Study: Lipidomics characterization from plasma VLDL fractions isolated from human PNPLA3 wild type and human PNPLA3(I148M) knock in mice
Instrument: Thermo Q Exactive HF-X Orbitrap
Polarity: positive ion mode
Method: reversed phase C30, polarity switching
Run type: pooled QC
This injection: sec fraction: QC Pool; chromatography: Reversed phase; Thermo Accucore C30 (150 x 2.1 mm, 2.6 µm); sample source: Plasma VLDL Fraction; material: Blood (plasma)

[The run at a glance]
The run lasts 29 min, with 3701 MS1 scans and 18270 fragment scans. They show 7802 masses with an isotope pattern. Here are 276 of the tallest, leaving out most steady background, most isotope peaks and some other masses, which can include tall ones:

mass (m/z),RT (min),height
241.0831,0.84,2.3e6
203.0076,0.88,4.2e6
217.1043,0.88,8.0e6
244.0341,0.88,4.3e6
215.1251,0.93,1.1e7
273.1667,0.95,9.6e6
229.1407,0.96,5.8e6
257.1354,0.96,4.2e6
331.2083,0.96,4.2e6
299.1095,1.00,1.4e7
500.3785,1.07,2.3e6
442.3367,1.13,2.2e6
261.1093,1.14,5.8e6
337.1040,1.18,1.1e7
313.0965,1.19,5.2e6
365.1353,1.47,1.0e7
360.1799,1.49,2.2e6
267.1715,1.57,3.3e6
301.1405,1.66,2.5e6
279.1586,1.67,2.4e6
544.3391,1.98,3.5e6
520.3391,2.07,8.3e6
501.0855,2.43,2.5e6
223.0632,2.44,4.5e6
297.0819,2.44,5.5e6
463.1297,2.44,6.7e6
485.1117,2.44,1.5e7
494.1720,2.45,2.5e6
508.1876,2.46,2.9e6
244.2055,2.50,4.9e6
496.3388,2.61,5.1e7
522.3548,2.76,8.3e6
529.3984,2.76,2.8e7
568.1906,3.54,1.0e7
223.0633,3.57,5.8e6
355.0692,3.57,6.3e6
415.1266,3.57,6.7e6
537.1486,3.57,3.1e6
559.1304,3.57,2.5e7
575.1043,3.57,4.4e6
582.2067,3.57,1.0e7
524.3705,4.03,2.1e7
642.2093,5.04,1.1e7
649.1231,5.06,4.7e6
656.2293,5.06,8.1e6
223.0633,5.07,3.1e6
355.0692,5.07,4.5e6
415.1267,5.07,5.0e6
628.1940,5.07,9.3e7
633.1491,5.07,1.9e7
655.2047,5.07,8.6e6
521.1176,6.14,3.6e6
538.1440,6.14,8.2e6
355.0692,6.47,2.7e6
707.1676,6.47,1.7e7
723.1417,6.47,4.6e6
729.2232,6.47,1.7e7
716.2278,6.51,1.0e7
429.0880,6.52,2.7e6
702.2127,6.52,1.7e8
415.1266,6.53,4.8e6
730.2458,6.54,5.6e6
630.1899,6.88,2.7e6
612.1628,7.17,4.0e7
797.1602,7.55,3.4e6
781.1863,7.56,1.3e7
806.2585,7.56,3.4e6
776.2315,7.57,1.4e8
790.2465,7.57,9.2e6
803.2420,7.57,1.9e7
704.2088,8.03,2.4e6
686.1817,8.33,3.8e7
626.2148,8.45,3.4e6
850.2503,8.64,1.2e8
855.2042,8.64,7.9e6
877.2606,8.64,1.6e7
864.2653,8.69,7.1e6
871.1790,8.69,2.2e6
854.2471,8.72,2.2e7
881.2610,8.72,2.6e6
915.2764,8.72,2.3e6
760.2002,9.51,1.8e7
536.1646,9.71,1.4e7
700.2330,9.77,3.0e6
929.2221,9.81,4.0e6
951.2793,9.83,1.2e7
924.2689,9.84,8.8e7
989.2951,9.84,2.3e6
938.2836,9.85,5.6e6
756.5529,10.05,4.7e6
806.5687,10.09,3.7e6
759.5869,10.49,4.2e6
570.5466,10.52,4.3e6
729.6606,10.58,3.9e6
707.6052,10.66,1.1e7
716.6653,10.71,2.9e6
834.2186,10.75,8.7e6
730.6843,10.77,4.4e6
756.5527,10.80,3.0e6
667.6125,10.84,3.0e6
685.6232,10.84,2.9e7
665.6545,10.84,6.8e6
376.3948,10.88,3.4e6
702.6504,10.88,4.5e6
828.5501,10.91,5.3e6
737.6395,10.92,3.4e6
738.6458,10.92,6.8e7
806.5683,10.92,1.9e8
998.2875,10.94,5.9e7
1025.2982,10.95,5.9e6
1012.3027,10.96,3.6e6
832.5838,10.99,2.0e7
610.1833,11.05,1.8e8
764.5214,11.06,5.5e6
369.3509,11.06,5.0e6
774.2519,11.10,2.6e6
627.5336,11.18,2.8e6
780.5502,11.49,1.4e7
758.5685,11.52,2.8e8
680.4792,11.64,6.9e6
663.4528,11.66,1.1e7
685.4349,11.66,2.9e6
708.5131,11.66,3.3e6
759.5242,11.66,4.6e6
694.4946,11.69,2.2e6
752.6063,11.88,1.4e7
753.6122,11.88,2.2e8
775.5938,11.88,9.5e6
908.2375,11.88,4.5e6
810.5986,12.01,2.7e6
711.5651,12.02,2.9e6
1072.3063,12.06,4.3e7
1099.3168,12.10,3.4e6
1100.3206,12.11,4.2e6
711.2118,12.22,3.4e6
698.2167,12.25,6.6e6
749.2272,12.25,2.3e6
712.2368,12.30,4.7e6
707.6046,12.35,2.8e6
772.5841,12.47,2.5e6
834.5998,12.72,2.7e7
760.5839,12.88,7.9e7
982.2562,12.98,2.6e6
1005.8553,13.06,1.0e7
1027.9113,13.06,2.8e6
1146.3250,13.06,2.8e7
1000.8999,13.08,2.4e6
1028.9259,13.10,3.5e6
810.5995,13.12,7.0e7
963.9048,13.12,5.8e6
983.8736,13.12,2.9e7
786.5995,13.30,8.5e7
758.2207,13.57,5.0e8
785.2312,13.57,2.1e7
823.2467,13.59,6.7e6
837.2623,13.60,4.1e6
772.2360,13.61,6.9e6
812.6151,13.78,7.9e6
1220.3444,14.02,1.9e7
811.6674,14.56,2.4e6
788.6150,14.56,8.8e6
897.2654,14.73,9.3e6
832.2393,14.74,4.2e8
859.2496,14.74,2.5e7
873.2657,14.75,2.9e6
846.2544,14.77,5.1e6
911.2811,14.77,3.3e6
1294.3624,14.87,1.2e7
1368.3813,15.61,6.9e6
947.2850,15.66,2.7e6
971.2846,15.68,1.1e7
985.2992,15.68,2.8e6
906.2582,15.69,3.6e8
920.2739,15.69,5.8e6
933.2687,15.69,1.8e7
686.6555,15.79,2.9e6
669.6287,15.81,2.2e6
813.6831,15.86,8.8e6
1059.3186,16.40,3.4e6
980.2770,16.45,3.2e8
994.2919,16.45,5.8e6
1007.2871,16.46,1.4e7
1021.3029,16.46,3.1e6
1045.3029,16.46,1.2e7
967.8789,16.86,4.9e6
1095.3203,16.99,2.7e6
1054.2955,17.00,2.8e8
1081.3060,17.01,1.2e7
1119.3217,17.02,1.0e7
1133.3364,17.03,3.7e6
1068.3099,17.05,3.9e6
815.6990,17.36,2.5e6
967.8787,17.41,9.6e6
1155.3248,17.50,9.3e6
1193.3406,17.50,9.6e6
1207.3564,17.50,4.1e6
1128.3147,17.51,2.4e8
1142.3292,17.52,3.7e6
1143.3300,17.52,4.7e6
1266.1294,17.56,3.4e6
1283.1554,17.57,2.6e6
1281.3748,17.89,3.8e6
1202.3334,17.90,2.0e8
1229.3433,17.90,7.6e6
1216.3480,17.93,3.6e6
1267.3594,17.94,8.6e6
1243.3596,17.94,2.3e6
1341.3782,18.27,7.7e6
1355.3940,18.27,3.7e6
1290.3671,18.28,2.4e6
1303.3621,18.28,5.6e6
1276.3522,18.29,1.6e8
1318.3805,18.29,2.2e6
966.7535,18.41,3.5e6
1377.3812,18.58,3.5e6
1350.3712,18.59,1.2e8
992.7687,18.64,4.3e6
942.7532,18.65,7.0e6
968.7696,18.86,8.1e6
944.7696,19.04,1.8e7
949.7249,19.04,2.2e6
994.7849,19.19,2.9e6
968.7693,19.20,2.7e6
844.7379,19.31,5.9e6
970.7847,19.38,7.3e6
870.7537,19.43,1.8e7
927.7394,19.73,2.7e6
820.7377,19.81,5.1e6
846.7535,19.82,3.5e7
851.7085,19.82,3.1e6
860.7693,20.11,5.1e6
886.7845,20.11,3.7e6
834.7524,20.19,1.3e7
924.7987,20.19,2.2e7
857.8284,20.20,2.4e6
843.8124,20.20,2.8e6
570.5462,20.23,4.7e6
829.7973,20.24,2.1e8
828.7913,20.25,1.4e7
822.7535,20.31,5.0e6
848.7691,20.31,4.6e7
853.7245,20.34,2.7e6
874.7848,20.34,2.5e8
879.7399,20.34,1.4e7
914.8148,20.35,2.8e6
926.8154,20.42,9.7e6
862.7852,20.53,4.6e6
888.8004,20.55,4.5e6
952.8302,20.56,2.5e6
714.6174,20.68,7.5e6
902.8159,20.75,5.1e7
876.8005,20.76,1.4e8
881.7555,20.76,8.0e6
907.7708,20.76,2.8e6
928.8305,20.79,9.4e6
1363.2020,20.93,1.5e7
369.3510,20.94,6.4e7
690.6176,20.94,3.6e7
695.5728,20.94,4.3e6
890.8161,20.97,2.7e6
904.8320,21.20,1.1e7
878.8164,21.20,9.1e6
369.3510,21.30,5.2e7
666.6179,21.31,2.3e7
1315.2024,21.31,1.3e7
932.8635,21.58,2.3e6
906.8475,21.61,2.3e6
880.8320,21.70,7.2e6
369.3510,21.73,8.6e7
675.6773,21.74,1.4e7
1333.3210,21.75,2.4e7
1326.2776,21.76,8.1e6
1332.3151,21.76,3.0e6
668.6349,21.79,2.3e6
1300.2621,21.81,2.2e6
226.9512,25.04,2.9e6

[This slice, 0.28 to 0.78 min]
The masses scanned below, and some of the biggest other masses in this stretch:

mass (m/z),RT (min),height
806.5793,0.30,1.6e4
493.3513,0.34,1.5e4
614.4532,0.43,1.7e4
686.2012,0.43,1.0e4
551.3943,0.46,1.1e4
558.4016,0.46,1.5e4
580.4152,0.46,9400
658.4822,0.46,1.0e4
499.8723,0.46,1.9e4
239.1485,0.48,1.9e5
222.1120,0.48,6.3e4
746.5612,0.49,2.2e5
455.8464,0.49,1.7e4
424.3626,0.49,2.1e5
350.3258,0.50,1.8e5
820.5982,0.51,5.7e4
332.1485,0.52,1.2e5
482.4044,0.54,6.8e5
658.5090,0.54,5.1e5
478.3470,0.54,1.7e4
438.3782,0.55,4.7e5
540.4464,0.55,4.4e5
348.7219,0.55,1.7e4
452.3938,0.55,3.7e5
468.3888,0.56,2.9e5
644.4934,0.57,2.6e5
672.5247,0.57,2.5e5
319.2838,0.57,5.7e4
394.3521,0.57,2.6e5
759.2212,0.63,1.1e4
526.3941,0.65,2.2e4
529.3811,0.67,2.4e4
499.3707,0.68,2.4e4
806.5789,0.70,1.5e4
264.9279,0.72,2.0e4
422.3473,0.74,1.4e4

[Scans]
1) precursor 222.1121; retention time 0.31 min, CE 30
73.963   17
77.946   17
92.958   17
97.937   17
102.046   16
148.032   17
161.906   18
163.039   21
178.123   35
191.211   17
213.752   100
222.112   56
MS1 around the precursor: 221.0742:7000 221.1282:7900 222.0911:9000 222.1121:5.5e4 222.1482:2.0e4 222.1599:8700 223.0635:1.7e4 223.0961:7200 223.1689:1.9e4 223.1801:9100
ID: Neutral losses: CO2 to 178.123, C3H9N to 163.039.

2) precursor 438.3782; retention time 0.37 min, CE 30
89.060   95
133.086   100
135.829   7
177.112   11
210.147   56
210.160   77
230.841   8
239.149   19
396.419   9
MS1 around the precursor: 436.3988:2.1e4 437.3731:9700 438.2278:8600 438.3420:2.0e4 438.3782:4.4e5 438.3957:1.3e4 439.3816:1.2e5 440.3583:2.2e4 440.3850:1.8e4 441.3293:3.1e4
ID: Tentative composition C23H52NO6+.
Structure candidates for C23H48O6 [M+NH4]+, most likely first: 11% 2-[2-[2-[2-(2-tridecoxyethoxy)ethoxy]ethoxy]ethoxy]ethanol, CCCCCCCCCCCCCOCCOCCOCCOCCOCCO; 89% not listed
Annotated peaks: 239.149 C10H23O6+

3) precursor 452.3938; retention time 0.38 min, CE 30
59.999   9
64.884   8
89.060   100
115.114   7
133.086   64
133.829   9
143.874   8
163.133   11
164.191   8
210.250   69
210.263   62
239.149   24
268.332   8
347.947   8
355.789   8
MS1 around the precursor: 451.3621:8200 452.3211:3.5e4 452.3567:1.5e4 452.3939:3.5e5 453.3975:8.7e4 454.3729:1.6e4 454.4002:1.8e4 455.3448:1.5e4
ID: C24H54NO6+; most likely C24H50O6 as [M+NH4]+. No structure assigned. Class: Organooxygen compounds.
Structure candidates for C24H50O6 [M+NH4]+, most likely first: 29% CCCCCCCCCCCCCCOCCOCCOCCOCCOCCO; 71% not listed
Annotated peaks: 163.133 C8H19O3+; 239.149 C10H23O6+

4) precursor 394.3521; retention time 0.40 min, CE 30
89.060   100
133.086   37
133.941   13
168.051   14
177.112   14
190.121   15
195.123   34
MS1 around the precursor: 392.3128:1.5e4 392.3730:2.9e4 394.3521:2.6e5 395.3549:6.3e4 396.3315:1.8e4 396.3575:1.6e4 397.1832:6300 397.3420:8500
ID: C21H48NO5+; most likely C21H44O5 as [M+NH4]+. No structure assigned. Class: Organooxygen compounds.
Structure candidates for C21H44O5 [M+NH4]+, most likely first: 9% 2-[2-[2-(2-tridecoxyethoxy)ethoxy]ethoxy]ethanol, CCCCCCCCCCCCCOCCOCCOCCOCCO; 6% 2-[2-[2-(2-tridecan-7-yloxyethoxy)ethoxy]ethoxy]ethanol, CCCCCCC(CCCCCC)OCCOCCOCCOCCO; 4% CCCCCCCCCCCC(C)OCCOCCOCCOCCO (in silico); 81% not listed
Annotated peaks: 195.123 C8H19O5+

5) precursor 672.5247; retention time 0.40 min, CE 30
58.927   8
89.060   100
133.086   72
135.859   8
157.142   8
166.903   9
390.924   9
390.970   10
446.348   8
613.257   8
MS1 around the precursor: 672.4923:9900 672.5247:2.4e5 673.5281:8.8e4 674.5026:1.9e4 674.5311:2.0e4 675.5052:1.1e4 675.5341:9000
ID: Tentative composition C34H74NO11+.
Structure candidates for C34H70O11 [M+NH4]+, most likely first: 22% CCCCCCCCCCCCCCOCCOCCOCCOCCOCCOCCOCCOCCOCCOCCO; 4% CCCCCCCOCCOCCOCCOCCOCCOCCOCCOCCOCCOCCOCCCCCCC; 4% CCCCCCCCOCCOCCOCCOCCOCCOCCOCCOCCOCCOCCOCCCCCC; 70% not listed
Annotated peaks: 89.060 C4H9O2+; 133.086 C6H13O3+

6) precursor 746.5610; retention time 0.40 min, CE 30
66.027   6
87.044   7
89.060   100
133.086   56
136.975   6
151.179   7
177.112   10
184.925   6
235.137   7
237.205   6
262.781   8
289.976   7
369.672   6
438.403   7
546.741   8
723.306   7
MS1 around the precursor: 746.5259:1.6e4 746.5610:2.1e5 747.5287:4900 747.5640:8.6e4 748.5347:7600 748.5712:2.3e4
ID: Tentative composition C37H80NO13+. A better scan would help confirm this.
Structure candidates for C37H76O13 [M+NH4]+, most likely first: 18% CCCCCCCCCCCCCOCCOCCOCCOCCOCCOCCOCCOCCOCCOCCOCCOCCO; 82% not listed
Annotated peaks: 87.044 C4H7O2+; 89.060 C4H9O2+; 133.086 C6H13O3+; 177.112 C8H17O4+

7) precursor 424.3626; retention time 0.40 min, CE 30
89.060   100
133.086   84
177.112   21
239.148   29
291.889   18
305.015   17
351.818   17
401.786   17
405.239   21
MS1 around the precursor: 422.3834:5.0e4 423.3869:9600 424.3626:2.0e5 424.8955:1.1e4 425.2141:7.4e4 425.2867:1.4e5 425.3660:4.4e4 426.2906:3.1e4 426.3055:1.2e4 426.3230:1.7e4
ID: Likely Laureth-5, CCCCCCCCCCCCOCCOCCOCCOCCOCCO or a close isomer (C22H46O6, [M+NH4]+).
Structure candidates for C22H46O6 [M+NH4]+, most likely first: 33% Laureth-5, CCCCCCCCCCCCOCCOCCOCCOCCOCCO; 6% CCCCCCCCCCC(C)OCCOCCOCCOCCOCCO; 61% not listed

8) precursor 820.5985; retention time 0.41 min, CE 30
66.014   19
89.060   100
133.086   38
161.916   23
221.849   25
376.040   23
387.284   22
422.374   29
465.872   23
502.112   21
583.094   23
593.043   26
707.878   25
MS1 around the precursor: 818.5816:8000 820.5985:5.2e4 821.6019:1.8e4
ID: Fragments with one fitting formula: 133.086 C6H13O3+, 89.060 C4H9O2+.

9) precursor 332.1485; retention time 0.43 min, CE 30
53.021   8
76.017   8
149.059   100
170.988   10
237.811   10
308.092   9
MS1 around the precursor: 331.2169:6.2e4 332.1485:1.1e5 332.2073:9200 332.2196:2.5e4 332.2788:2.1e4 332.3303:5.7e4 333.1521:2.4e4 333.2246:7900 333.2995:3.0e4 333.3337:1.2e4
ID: Tentative composition C18H22NO5+. The spectrum may be mixed.
Annotated peaks: 149.059 C9H9O2+

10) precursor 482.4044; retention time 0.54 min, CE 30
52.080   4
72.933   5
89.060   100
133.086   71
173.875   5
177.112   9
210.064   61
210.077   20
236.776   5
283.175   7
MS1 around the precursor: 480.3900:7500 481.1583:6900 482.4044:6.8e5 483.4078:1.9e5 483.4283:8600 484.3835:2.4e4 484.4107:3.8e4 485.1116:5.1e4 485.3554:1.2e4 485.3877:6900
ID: C25H56NO7+; most likely C25H52O7 as [M+NH4]+. No structure assigned. Class: Organooxygen compounds.
Annotated peaks: 283.175 C12H27O7+

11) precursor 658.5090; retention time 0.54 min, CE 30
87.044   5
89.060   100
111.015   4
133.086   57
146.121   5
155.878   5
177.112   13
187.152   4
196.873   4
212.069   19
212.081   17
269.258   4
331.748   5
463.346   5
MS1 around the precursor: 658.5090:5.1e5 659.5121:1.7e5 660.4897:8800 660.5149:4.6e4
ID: C33H72NO11+; most likely C33H68O11 as [M+NH4]+. No structure assigned.
Structure candidates for C33H68O11 [M+NH4]+, most likely first: 15% C13-Alcohol-10-ethoxylate, CCCCCCCCCCCCCOCCOCCOCCOCCOCCOCCOCCOCCOCCOCCO; 15% CCCCCCCCCCCC(C)OCCOCCOCCOCCOCCOCCOCCOCCOCCOCCO; 5% CC(C)CCCCCCCCCCOCCOCCOCCOCCOCCOCCOCCOCCOCCOCCO; 65% not listed
Annotated peaks: 87.044 C4H7O2+; 89.060 C4H9O2+; 133.086 C6H13O3+; 177.112 C8H17O4+; 212.069 C10H12O5+•

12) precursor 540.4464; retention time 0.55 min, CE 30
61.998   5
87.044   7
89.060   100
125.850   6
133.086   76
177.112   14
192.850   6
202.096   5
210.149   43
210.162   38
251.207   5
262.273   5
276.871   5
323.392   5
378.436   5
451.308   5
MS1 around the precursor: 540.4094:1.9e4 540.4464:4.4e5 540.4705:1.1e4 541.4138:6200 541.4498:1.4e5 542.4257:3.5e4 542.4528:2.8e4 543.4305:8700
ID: The ion is C28H62NO8+. Class: Organooxygen compounds.
Annotated peaks: 87.044 C4H7O2+; 210.149 C12H20NO2+

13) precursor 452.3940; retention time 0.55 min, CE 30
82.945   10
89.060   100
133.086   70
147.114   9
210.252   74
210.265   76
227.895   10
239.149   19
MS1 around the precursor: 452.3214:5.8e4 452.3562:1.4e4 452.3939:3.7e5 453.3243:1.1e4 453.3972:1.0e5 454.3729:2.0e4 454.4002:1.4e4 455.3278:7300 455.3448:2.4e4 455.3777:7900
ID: C24H54NO6+; most likely C24H50O6 as [M+NH4]+. No structure assigned. Class: Organooxygen compounds.
Structure candidates for C24H50O6 [M+NH4]+, most likely first: 30% CCCCCCCCCCCCCCOCCOCCOCCOCCOCCO; 70% not listed
Annotated peaks: 239.149 C10H23O6+

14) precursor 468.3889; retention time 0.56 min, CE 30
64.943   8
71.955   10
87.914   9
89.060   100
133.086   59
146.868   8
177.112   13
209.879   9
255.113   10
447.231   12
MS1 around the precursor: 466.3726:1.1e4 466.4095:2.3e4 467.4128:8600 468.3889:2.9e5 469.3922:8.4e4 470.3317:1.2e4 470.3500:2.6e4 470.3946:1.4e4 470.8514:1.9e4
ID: Tentative composition C24H54NO7+. This spectrum alone may not be enough to confirm it.
Structure candidates for C24H50O7 [M+NH4]+, most likely first: 11% CCCCCCCCCCOCC(C)OCC(C)OCCOCCOCCOCCO (in silico); 89% not listed

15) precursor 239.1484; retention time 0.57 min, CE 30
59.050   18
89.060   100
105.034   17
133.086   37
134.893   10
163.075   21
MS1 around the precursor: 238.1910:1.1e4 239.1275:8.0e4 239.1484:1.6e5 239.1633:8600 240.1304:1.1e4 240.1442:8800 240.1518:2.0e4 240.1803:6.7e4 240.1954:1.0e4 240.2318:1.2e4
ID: Likely pentaethylene glycol, OCCOCCOCCOCCOCCO or a close isomer (C10H22O6, [M+H]+).
Structure candidates for C10H22O6 [M+H]+, most likely first: 32% pentaethylene glycol, OCCOCCOCCOCCOCCO; 68% not listed
Annotated peaks: 59.050 C3H7O+; 89.060 C4H9O2+; 105.034 C7H5O+; 133.086 C6H13O3+

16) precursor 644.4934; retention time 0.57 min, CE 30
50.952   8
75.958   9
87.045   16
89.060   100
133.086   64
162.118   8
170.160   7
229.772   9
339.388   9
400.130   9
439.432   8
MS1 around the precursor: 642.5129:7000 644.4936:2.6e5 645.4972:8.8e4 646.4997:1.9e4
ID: C32H70NO11+; most likely C32H66O11 as [M+NH4]+. No structure assigned. Class: Organooxygen compounds. A better scan would help confirm this.
Structure candidates for C32H66O11 [M+NH4]+, most likely first: 30% CCCCCCCCCCCCOCCOCCOCCOCCOCCOCCOCCOCCOCCOCCO; 5% CC(C)CC(C)CC(CC(C)C)OCCOCCOCCOCCOCCOCCOCCOCCOCCOCCO; 3% CCCCCCCCCCC(C)OCCOCCOCCOCCOCCOCCOCCOCCOCCOCCO (in silico); 62% not listed
Annotated peaks: 87.045 C4H7O2+; 89.060 C4H9O2+; 133.086 C6H13O3+

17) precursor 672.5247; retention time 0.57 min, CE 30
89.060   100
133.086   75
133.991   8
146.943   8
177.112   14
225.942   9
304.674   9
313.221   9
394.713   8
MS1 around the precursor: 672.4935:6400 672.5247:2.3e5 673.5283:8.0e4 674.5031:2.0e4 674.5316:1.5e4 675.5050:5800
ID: C34H74NO11+; most likely C34H70O11 as [M+NH4]+. No structure assigned. Class: Organooxygen compounds.
Structure candidates for C34H70O11 [M+NH4]+, most likely first: 28% CCCCCCCCCCCCCCOCCOCCOCCOCCOCCOCCOCCOCCOCCOCCO; 5% CCCCCCCCCCCCC(C)OCCOCCOCCOCCOCCOCCOCCOCCOCCOCCO (in silico); 67% not listed
Annotated peaks: 89.060 C4H9O2+; 133.086 C6H13O3+; 177.112 C8H17O4+

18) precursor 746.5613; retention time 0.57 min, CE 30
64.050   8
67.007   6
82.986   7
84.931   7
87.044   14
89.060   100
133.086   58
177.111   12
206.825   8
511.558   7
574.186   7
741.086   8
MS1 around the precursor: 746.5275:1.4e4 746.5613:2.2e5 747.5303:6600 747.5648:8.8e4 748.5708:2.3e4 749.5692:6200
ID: Tentatively CCCCCCCCCCCCCOCCOCCOCCOCCOCCOCCOCCOCCOCCOCCOCCOCCO or a related isomer (C37H76O13, [M+NH4]+).
Structure candidates for C37H76O13 [M+NH4]+, most likely first: 40% CCCCCCCCCCCCCOCCOCCOCCOCCOCCOCCOCCOCCOCCOCCOCCOCCO; 4% CC(C)CCCCCCCCCCOCCOCCOCCOCCOCCOCCOCCOCCOCCOCCOCCOCCO; 56% not listed
Annotated peaks: 87.044 C4H7O2+; 89.060 C4H9O2+; 133.086 C6H13O3+; 177.111 C8H17O4+

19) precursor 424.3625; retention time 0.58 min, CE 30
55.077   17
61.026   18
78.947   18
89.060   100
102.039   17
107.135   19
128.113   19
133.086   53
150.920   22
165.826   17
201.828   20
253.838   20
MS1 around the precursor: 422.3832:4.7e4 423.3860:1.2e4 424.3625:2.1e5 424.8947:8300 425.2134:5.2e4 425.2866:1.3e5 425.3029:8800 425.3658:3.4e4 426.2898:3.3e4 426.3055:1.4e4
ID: Tentatively Laureth-5, CCCCCCCCCCCCOCCOCCOCCOCCOCCO or a related isomer (C22H46O6, [M+NH4]+). Some main peaks are unassigned, so the spectrum may be mixed.

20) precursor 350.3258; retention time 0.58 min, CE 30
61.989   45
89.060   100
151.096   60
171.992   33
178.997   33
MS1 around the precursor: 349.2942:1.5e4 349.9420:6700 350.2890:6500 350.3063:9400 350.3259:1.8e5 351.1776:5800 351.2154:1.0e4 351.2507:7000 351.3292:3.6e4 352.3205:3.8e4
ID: Tentatively 2-[2-(2-tridecoxyethoxy)ethoxy]ethanol, CCCCCCCCCCCCCOCCOCCOCCO or a related isomer (C19H40O4, [M+NH4]+).
Annotated peaks: 151.096 C6H15O4+

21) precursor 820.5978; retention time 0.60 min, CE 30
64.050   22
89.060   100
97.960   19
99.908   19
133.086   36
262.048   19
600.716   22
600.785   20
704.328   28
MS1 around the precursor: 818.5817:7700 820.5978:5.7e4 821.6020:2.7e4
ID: Fragments with one fitting formula: 133.086 C6H13O3+, 89.060 C4H9O2+.

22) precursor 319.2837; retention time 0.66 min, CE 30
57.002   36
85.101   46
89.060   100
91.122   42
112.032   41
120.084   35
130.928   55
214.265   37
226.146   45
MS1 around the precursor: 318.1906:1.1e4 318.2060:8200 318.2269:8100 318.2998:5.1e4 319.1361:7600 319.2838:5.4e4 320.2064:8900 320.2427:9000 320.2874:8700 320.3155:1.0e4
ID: Tentative composition C18H39O4+. Some main peaks are unassigned, so the spectrum may be mixed.

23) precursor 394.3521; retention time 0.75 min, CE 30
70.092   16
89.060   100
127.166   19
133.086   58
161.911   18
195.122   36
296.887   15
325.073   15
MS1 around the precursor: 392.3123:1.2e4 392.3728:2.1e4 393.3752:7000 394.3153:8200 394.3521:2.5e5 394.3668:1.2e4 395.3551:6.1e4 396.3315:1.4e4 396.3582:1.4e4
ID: C21H48NO5+; most likely C21H44O5 as [M+NH4]+. No structure assigned. Class: Organooxygen compounds.
Structure candidates for C21H44O5 [M+NH4]+, most likely first: 8% 2-[2-[2-(2-tridecoxyethoxy)ethoxy]ethoxy]ethanol, CCCCCCCCCCCCCOCCOCCOCCOCCO; 6% 2-[2-[2-(2-tridecan-7-yloxyethoxy)ethoxy]ethoxy]ethanol, CCCCCCC(CCCCCC)OCCOCCOCCOCCO; 4% CCCCCCCCCCCC(C)OCCOCCOCCOCCO (in silico); 82% not listed
Annotated peaks: 195.122 C8H19O5+

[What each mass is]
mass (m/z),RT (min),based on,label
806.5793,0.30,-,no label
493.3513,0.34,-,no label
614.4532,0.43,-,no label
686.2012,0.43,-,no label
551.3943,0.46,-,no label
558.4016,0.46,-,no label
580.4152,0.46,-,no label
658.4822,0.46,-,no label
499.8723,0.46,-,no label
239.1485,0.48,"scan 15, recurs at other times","likely pentaethylene glycol or an isomer, C10H22O6 [M+H]+, usually a lab contaminant (perhaps background, or a peak's tail)"
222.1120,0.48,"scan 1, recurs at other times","no label (perhaps background, or a peak's tail)"
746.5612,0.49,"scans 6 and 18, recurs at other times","tentatively CCCCCCCCCCCCCOCCOCCOCCOCCOCCOCCOCCOCCOCCOCCOCCOCCO or an isomer, C37H76O13 [M+NH4]+, usually a lab contaminant (perhaps background, or a peak's tail)"
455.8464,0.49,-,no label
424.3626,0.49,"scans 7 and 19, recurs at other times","likely Laureth-5 or an isomer, C22H46O6 [M+NH4]+, usually a lab contaminant (perhaps background, or a peak's tail)"
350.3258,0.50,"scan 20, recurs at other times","tentatively 2-[2-(2-tridecoxyethoxy)ethoxy]ethanol or an isomer, C19H40O4 [M+NH4]+, usually a lab contaminant (perhaps background, or a peak's tail)"
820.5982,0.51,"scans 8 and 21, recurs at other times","no label (perhaps background, or a peak's tail)"
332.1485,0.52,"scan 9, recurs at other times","tentatively C18H22NO5+ (the spectrum may be mixed) (perhaps background, or a peak's tail)"
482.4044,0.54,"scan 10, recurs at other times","probably C25H52O7 [M+NH4]+ (perhaps background, or a peak's tail)"
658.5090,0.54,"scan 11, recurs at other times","probably C33H68O11 [M+NH4]+ (perhaps background, or a peak's tail)"
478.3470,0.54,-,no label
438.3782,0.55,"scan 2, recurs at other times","tentatively C23H52NO6+ (perhaps background, or a peak's tail)"
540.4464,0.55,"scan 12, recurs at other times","C28H62NO8+ (perhaps background, or a peak's tail)"
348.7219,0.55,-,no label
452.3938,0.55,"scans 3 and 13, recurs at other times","probably C24H50O6 [M+NH4]+ (perhaps background, or a peak's tail)"
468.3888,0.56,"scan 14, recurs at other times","tentatively C24H54NO7+ (perhaps background, or a peak's tail)"
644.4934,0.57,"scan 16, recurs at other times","probably C32H66O11 [M+NH4]+ (perhaps background, or a peak's tail)"
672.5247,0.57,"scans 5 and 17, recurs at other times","probably C34H70O11 [M+NH4]+ (perhaps background, or a peak's tail)"
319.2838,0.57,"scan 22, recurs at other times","tentatively C18H39O4+ (the spectrum may be mixed) (perhaps background, or a peak's tail)"
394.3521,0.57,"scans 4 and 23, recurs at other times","probably C21H44O5 [M+NH4]+ (perhaps background, or a peak's tail)"
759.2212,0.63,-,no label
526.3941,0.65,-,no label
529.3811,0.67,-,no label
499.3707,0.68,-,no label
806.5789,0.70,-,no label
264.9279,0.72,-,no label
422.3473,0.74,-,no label